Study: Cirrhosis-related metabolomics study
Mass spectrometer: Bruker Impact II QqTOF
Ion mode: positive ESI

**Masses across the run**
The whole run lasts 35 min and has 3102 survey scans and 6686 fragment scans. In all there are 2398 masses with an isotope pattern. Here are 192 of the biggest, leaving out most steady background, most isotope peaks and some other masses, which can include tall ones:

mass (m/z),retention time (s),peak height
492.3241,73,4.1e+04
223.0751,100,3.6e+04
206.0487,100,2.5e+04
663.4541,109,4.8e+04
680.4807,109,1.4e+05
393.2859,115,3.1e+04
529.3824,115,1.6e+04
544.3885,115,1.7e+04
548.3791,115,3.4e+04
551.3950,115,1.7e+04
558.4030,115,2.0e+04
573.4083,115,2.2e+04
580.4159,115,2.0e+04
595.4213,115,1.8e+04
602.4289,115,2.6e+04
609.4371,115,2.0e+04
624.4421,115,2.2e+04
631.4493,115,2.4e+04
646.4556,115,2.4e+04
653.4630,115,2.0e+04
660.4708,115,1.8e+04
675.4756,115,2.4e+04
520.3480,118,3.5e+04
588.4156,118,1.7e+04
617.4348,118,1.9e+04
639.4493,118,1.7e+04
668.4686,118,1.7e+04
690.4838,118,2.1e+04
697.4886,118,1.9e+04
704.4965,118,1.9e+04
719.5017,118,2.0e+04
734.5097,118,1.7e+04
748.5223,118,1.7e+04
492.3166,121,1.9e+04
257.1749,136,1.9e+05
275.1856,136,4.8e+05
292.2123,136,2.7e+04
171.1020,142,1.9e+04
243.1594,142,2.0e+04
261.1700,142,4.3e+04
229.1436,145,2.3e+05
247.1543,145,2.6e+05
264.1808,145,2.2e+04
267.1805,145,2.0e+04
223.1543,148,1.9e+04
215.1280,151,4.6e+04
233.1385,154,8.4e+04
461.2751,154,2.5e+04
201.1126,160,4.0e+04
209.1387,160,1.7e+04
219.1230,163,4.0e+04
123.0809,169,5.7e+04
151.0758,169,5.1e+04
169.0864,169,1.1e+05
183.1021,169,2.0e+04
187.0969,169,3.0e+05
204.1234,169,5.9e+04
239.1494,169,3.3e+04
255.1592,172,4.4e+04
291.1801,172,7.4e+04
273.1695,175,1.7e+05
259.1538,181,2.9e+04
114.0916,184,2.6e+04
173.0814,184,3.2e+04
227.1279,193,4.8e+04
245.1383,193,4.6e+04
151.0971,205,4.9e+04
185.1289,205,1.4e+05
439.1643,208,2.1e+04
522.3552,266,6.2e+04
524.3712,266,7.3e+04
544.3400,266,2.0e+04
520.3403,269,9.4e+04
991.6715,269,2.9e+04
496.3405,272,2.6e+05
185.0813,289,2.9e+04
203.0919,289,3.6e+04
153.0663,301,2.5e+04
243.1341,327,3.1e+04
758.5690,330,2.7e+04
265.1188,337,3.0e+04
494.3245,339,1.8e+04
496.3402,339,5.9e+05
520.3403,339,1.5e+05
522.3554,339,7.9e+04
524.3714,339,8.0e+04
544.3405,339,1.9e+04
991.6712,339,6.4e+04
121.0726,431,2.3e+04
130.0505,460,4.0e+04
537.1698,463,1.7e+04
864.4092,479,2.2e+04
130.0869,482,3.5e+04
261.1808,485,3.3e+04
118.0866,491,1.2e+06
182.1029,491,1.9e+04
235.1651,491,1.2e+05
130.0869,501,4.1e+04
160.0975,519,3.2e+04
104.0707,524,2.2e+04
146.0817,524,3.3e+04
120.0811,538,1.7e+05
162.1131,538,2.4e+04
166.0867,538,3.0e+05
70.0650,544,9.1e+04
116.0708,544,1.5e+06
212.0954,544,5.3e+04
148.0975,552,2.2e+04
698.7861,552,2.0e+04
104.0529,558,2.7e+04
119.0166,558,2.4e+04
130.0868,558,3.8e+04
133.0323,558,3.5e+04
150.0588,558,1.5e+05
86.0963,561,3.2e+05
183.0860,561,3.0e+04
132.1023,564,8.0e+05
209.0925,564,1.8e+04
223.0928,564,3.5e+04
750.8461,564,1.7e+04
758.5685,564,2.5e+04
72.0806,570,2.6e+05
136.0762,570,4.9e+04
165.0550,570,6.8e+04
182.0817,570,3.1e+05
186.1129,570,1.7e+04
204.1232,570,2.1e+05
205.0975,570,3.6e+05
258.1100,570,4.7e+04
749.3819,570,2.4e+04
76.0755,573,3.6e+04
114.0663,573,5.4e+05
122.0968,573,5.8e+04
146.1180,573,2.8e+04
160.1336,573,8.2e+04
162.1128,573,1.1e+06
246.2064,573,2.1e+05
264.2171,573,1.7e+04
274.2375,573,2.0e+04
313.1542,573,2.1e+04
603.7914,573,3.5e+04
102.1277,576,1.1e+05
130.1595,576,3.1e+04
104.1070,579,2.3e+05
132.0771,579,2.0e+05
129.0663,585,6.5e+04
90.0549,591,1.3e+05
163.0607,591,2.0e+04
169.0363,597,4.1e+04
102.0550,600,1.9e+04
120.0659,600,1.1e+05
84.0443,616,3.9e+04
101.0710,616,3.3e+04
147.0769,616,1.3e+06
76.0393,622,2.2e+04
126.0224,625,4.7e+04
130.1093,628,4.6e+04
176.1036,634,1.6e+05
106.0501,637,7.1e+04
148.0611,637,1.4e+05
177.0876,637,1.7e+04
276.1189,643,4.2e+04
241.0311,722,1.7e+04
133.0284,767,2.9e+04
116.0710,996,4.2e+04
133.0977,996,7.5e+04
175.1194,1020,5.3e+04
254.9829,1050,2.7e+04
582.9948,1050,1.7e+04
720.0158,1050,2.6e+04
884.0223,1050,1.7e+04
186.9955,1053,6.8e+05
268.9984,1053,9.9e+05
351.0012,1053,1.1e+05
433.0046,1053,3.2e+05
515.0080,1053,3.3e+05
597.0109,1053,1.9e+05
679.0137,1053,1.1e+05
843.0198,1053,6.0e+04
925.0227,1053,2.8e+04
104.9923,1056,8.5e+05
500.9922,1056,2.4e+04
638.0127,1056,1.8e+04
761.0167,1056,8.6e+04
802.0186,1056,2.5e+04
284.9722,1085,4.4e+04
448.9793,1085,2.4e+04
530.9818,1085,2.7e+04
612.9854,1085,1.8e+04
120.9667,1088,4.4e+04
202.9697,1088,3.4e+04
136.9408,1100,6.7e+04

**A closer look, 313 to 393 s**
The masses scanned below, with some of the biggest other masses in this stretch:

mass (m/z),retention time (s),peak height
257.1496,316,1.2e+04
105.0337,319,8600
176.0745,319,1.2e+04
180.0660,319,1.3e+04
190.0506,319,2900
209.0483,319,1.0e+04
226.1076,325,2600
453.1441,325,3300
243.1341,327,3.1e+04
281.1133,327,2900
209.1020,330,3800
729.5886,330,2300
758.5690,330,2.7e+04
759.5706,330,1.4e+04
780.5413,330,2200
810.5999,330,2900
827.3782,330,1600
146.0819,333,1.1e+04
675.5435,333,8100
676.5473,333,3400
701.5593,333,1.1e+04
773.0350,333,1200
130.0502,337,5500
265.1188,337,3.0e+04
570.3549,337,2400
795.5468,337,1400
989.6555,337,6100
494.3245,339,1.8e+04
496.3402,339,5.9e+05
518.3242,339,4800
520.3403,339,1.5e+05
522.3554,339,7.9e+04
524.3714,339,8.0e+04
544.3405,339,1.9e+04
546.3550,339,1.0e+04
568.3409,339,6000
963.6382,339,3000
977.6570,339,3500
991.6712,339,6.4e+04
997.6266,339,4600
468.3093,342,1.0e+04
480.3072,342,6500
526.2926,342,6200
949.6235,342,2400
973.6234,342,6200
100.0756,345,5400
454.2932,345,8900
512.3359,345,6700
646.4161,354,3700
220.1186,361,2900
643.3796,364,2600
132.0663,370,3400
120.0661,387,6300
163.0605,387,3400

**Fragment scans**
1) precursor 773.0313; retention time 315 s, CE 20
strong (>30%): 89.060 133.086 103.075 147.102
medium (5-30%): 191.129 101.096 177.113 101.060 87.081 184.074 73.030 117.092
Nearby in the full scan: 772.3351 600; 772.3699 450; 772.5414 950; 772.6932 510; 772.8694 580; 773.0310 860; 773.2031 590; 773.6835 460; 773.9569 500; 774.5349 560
By mass alone: 89.060 C4H9O2+, 73.030 C3H5O2+. Formula: undetermined. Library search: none. The spectrum may be mixed.

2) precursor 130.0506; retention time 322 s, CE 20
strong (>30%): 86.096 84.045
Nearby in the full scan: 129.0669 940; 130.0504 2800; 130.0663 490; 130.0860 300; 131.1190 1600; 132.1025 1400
Tentative composition C5H8NO3+. Some main peaks are unassigned, so the spectrum may be mixed.

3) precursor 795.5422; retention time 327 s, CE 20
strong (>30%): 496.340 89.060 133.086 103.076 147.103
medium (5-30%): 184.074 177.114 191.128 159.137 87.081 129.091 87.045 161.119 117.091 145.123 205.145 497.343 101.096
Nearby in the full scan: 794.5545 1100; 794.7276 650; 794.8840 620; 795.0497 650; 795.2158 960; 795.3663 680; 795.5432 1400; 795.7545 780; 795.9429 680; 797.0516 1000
By mass alone: 89.060 C4H9O2+, 87.045 C4H7O2+. Formula: undetermined. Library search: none. The spectrum may be mixed.

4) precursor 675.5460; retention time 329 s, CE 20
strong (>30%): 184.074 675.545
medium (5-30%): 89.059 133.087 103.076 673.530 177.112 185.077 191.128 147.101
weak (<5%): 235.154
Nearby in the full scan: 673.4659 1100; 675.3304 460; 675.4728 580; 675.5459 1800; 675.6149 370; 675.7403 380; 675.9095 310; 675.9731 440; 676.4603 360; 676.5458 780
Likely the lipid SM 32:1;O2 (C37H75N2O6P, [M+H]+). The spectrum may be mixed.
Annotated peaks: 103.076 C5H11O2+; 147.101 C7H15O3+; 184.074 C5H15NO4P+; 675.545 C37H76N2O6P+ precursor

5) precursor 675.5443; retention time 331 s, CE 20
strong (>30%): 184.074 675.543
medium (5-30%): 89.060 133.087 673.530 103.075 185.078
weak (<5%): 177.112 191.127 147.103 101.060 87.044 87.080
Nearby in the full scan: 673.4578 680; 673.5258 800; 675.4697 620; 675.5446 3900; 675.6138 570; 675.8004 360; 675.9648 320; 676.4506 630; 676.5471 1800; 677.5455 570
Lipid: SM 32:1;O2 (C37H75N2O6P, [M+H]+).
Annotated peaks: 103.075 C5H11O2+; 184.074 C5H15NO4P+; 675.543 C37H76N2O6P+ precursor

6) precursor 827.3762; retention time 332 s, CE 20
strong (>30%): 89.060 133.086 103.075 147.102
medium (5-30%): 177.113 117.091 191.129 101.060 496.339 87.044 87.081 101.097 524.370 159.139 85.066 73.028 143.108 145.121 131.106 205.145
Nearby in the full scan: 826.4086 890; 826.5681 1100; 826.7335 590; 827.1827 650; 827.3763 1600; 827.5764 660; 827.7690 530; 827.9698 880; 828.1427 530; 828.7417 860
By mass alone: 89.060 C4H9O2+, 87.044 C4H7O2+, 73.028 C3H5O2+. Formula: undetermined. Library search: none. The spectrum may be mixed.

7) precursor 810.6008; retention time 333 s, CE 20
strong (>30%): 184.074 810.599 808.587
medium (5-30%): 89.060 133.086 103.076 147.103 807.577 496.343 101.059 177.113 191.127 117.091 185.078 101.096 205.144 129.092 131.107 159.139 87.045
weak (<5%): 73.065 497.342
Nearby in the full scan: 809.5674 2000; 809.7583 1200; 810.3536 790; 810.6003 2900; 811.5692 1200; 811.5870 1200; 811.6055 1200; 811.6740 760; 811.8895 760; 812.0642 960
Likely formula C46H84NO8P ([M+H]+, ion C46H85NO8P+). Likely class: Glycerophospholipids.
Annotated peaks: 73.065 C4H9O+; 87.045 C4H7O2+; 101.059 C5H9O2+; 101.096 C6H13O+; 103.076 C5H11O2+; 117.091 C6H13O2+; 129.092 C7H13O2+; 131.107 C7H15O2+; 147.103 C7H15O3+; 159.139 C9H19O2+; 184.074 C5H15NO4P+; 191.127 C9H19O4+; 205.144 C10H21O4+; 496.343 C24H51NO7P+; 497.342 C28H50O5P+; 810.599 C46H85NO8P+ precursor

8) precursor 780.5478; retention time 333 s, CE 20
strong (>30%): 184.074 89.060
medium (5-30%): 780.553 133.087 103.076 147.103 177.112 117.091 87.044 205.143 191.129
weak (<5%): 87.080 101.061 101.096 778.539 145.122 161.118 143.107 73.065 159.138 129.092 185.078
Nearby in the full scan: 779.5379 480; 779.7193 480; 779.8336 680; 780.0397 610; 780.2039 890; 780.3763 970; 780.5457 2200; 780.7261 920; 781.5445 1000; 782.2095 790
Tentative composition C42H80NNaO8P+. Another ion of the same compound would help confirm this. The spectrum may be mixed.
Annotated peaks: 87.044 C4H7O2+; 87.080 C5H11O+; 101.061 C5H9O2+; 101.096 C6H13O+; 103.076 C5H11O2+; 117.091 C6H13O2+; 145.122 C8H17O2+; 147.103 C7H15O3+; 161.118 C8H17O3+; 191.129 C9H19O4+; 205.143 C10H21O4+; 780.553 C42H80NNaO8P+ precursor

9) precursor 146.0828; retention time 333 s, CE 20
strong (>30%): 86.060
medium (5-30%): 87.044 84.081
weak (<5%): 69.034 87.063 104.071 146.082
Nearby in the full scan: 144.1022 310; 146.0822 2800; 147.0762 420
Neutral formula C6H11NO3 ([M+H]+); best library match 4-acetamidobutanoate, SMILES CC(=O)NCCCC(=O)O. Class: Organic acids and derivatives > Carboxylic acids and derivatives.
Annotated peaks: 69.034 C4H5O+ (loss of C2H7NO2); 86.060 C4H8NO+ from *CCNC(C)=O; 87.044 C4H7O2+ from *CCCC(=O)O; 104.071 C4H10NO2+ (loss of C2H2O); 146.082 C6H12NO3+ precursor

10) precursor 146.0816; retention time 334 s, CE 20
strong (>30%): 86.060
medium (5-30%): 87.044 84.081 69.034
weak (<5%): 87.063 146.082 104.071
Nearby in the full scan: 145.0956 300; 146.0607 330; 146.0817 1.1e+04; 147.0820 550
[M+H]+ of 4-acetamidobutanoate (C6H11NO3); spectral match. CC(=O)NCCCC(=O)O. Compound class: Carboxylic acids and derivatives.
Annotated peaks: 69.034 C4H5O+ (loss of C2H7NO2); 86.060 C4H8NO+ from *CCNC(C)=O; 87.044 C4H7O2+ from *CCCC(=O)O; 104.071 C4H10NO2+ (loss of C2H2O); 146.082 C6H12NO3+ precursor

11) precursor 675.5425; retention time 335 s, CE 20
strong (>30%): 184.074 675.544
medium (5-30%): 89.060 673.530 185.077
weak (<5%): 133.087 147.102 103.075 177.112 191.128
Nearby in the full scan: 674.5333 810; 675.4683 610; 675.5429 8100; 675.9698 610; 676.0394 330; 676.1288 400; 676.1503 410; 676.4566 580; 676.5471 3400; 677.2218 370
Level 3: SM 32:1;O2 | C37H75N2O6P | [M+H]+. Sum composition; the individual chains are not resolved.
Annotated peaks: 184.074 C5H15NO4P+; 675.544 C37H76N2O6P+ precursor

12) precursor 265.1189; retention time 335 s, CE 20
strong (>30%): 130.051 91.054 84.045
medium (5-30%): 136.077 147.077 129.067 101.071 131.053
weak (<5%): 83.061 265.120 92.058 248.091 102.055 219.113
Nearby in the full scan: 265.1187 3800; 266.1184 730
Best structure, with high confidence: Phenylacetylglutamine, NC(=O)CCC(NC(=O)Cc1ccccc1)C(=O)O (C13H16N2O4, [M+H]+).
Possible structures for C13H16N2O4 [M+H]+ (probability): Phenylacetylglutamine, NC(=O)CCC(NC(=O)Cc1ccccc1)C(=O)O, p=0.96; none of these, p=0.04
Annotated peaks: 83.061 C4H7N2+; 84.045 C4H6NO+; 91.054 C7H7+ benzyl/tropylium; 101.071 C4H9N2O+; 129.067 C5H9N2O2+; 130.051 C5H8NO3+ from *C(CCC(N)=O)C(=O)O; 136.077 C8H10NO+ from *NC(=O)Cc1ccccc1; 147.077 C5H11N2O3+ from *NC(CCC(N)=O)C(=O)O; 265.120 C13H17N2O4+ precursor

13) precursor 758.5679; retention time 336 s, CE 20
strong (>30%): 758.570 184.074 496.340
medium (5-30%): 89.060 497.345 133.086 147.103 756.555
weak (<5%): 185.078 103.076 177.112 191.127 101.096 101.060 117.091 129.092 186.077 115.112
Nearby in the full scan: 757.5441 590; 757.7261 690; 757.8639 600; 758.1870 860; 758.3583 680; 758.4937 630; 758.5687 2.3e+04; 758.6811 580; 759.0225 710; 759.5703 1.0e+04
phosphatidylcholine; PC 34:2; C42H80NO8P; [M+H]+. Sum composition; the individual chains are not resolved.
Annotated peaks: 103.076 C5H11O2+; 147.103 C7H15O3+; 184.074 C5H15NO4P+; 191.127 C9H19O4+; 496.340 C24H51NO7P+; 758.570 C42H81NO8P+ precursor

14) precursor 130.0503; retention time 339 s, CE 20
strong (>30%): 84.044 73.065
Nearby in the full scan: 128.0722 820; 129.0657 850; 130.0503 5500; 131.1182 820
Ion formula C5H8NO3+; adduct and structure open. May be an in-source fragment.
Annotated peaks: 84.044 C4H6NO+ (loss of CH2O2)

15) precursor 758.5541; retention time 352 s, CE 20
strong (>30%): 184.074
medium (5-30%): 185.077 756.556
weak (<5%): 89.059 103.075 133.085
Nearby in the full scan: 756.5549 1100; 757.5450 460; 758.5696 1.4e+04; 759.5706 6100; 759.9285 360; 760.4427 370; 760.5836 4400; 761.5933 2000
Formula candidates: C43H77NNaO8+ 0.11. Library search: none.

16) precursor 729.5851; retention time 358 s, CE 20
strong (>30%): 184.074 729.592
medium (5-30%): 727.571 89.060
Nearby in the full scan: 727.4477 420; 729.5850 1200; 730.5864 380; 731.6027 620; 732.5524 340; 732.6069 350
Likely formula C41H81N2O6P ([M+H]+, ion C41H82N2O6P+).
Annotated peaks: 184.074 C5H15NO4P+; 729.592 C41H82N2O6P+ precursor

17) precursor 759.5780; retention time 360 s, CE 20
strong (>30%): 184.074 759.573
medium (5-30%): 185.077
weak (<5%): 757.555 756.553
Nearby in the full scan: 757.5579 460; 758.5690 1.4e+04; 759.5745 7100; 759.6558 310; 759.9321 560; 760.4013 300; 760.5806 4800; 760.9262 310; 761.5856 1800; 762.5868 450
Tentative composition C42H81NO8P+. Likely class: Glycerophospholipids. The selected precursor is its M+1 isotope peak.

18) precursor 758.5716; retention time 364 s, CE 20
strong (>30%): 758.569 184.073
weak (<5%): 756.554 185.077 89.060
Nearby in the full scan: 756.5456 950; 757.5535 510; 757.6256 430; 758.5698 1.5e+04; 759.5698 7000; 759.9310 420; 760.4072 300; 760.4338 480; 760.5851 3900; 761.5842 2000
Likely formula C42H80NO8P ([M+H]+, ion C42H81NO8P+). Likely class: Glycerophospholipids.
Annotated peaks: 184.073 C5H15NO4P+; 758.569 C42H81NO8P+ precursor

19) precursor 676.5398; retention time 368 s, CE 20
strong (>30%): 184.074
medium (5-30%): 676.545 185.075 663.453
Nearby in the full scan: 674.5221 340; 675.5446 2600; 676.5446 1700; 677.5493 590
Tentative composition C36H75N3O6P+.

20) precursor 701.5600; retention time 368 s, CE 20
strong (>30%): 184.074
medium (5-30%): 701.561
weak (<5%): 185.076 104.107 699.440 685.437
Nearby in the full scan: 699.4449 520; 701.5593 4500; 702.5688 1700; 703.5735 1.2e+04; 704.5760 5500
sphingomyelin; SM 34:2;O2; C39H77N2O6P; [M+H]+.
Annotated peaks: 184.074 C5H15NO4P+; 701.561 C39H78N2O6P+ precursor

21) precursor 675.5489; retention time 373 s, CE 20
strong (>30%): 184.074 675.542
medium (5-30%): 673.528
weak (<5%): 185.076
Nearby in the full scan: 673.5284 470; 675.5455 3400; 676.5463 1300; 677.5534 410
Likely formula C37H75N2O6P ([M+H]+, ion C37H76N2O6P+).
Annotated peaks: 184.074 C5H15NO4P+; 675.542 C37H76N2O6P+ precursor

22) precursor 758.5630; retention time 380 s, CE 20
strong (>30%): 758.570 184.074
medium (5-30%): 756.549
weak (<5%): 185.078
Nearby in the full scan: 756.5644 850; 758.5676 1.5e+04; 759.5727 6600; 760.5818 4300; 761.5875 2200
Likely the lipid PC 34:2 (C42H80NO8P, [M+H]+). A better scan would help confirm this.
Annotated peaks: 184.074 C5H15NO4P+; 758.570 C42H81NO8P+ precursor

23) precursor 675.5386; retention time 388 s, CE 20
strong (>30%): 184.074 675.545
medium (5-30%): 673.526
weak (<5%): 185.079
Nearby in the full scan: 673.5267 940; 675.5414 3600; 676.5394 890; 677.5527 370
Likely formula C37H75N2O6P ([M+H]+, ion C37H76N2O6P+).
Annotated peaks: 184.074 C5H15NO4P+; 675.545 C37H76N2O6P+ precursor

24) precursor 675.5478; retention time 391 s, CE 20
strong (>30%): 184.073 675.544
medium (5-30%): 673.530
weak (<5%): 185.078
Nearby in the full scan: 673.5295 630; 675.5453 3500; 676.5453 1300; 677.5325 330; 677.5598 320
Likely formula C37H75N2O6P ([M+H]+, ion C37H76N2O6P+).
Annotated peaks: 184.073 C5H15NO4P+; 675.544 C37H76N2O6P+ precursor

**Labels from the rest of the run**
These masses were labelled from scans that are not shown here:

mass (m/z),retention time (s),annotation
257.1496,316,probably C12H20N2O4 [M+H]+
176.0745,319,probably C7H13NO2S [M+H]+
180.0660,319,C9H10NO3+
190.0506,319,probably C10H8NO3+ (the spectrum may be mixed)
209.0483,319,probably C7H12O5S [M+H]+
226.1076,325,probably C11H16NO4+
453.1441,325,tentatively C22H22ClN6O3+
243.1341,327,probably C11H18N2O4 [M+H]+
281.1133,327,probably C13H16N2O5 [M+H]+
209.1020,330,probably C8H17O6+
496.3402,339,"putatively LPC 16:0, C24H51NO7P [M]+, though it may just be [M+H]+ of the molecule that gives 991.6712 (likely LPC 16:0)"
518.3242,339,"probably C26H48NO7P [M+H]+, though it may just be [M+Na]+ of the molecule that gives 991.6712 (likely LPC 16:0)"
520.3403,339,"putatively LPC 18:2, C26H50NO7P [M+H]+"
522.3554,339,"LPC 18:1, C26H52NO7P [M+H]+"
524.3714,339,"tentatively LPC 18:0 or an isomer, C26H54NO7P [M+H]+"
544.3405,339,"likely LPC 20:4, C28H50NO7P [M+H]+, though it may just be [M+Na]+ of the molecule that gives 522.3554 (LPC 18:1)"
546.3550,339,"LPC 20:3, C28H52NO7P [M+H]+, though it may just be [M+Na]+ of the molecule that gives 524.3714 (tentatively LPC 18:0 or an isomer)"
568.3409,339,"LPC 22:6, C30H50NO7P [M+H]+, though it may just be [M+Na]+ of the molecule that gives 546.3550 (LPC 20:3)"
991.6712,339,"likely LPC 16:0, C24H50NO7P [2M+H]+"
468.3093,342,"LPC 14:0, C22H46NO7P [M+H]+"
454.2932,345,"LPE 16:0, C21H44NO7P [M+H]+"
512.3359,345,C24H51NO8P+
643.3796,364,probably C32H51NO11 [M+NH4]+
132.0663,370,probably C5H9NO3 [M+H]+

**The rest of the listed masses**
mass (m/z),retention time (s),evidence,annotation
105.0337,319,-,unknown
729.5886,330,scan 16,probably C41H81N2O6P [M+H]+
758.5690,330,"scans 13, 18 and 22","PC 34:2, C42H80NO8P [M+H]+"
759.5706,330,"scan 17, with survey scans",probably an isotope peak of 758.5690
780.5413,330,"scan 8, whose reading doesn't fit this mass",unknown
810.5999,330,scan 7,probably C46H84NO8P [M+H]+
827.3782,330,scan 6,unknown
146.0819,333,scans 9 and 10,"putatively 4-acetamidobutanoate, C6H11NO3 [M+H]+"
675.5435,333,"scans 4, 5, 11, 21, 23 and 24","likely SM 32:1;O2, C37H75N2O6P [M+H]+ (the spectrum may be mixed)"
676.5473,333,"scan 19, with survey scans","probably an isotope peak of 675.5435, and not the ion that its scan alone suggests"
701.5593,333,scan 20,"SM 34:2;O2, C39H77N2O6P [M+H]+"
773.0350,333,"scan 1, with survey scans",probably an isotope peak of 772.3752
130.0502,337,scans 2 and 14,tentatively C5H8NO3+ (the spectrum may be mixed)
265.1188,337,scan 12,"Phenylacetylglutamine, C13H16N2O4 [M+H]+"
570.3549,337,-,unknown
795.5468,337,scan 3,unknown
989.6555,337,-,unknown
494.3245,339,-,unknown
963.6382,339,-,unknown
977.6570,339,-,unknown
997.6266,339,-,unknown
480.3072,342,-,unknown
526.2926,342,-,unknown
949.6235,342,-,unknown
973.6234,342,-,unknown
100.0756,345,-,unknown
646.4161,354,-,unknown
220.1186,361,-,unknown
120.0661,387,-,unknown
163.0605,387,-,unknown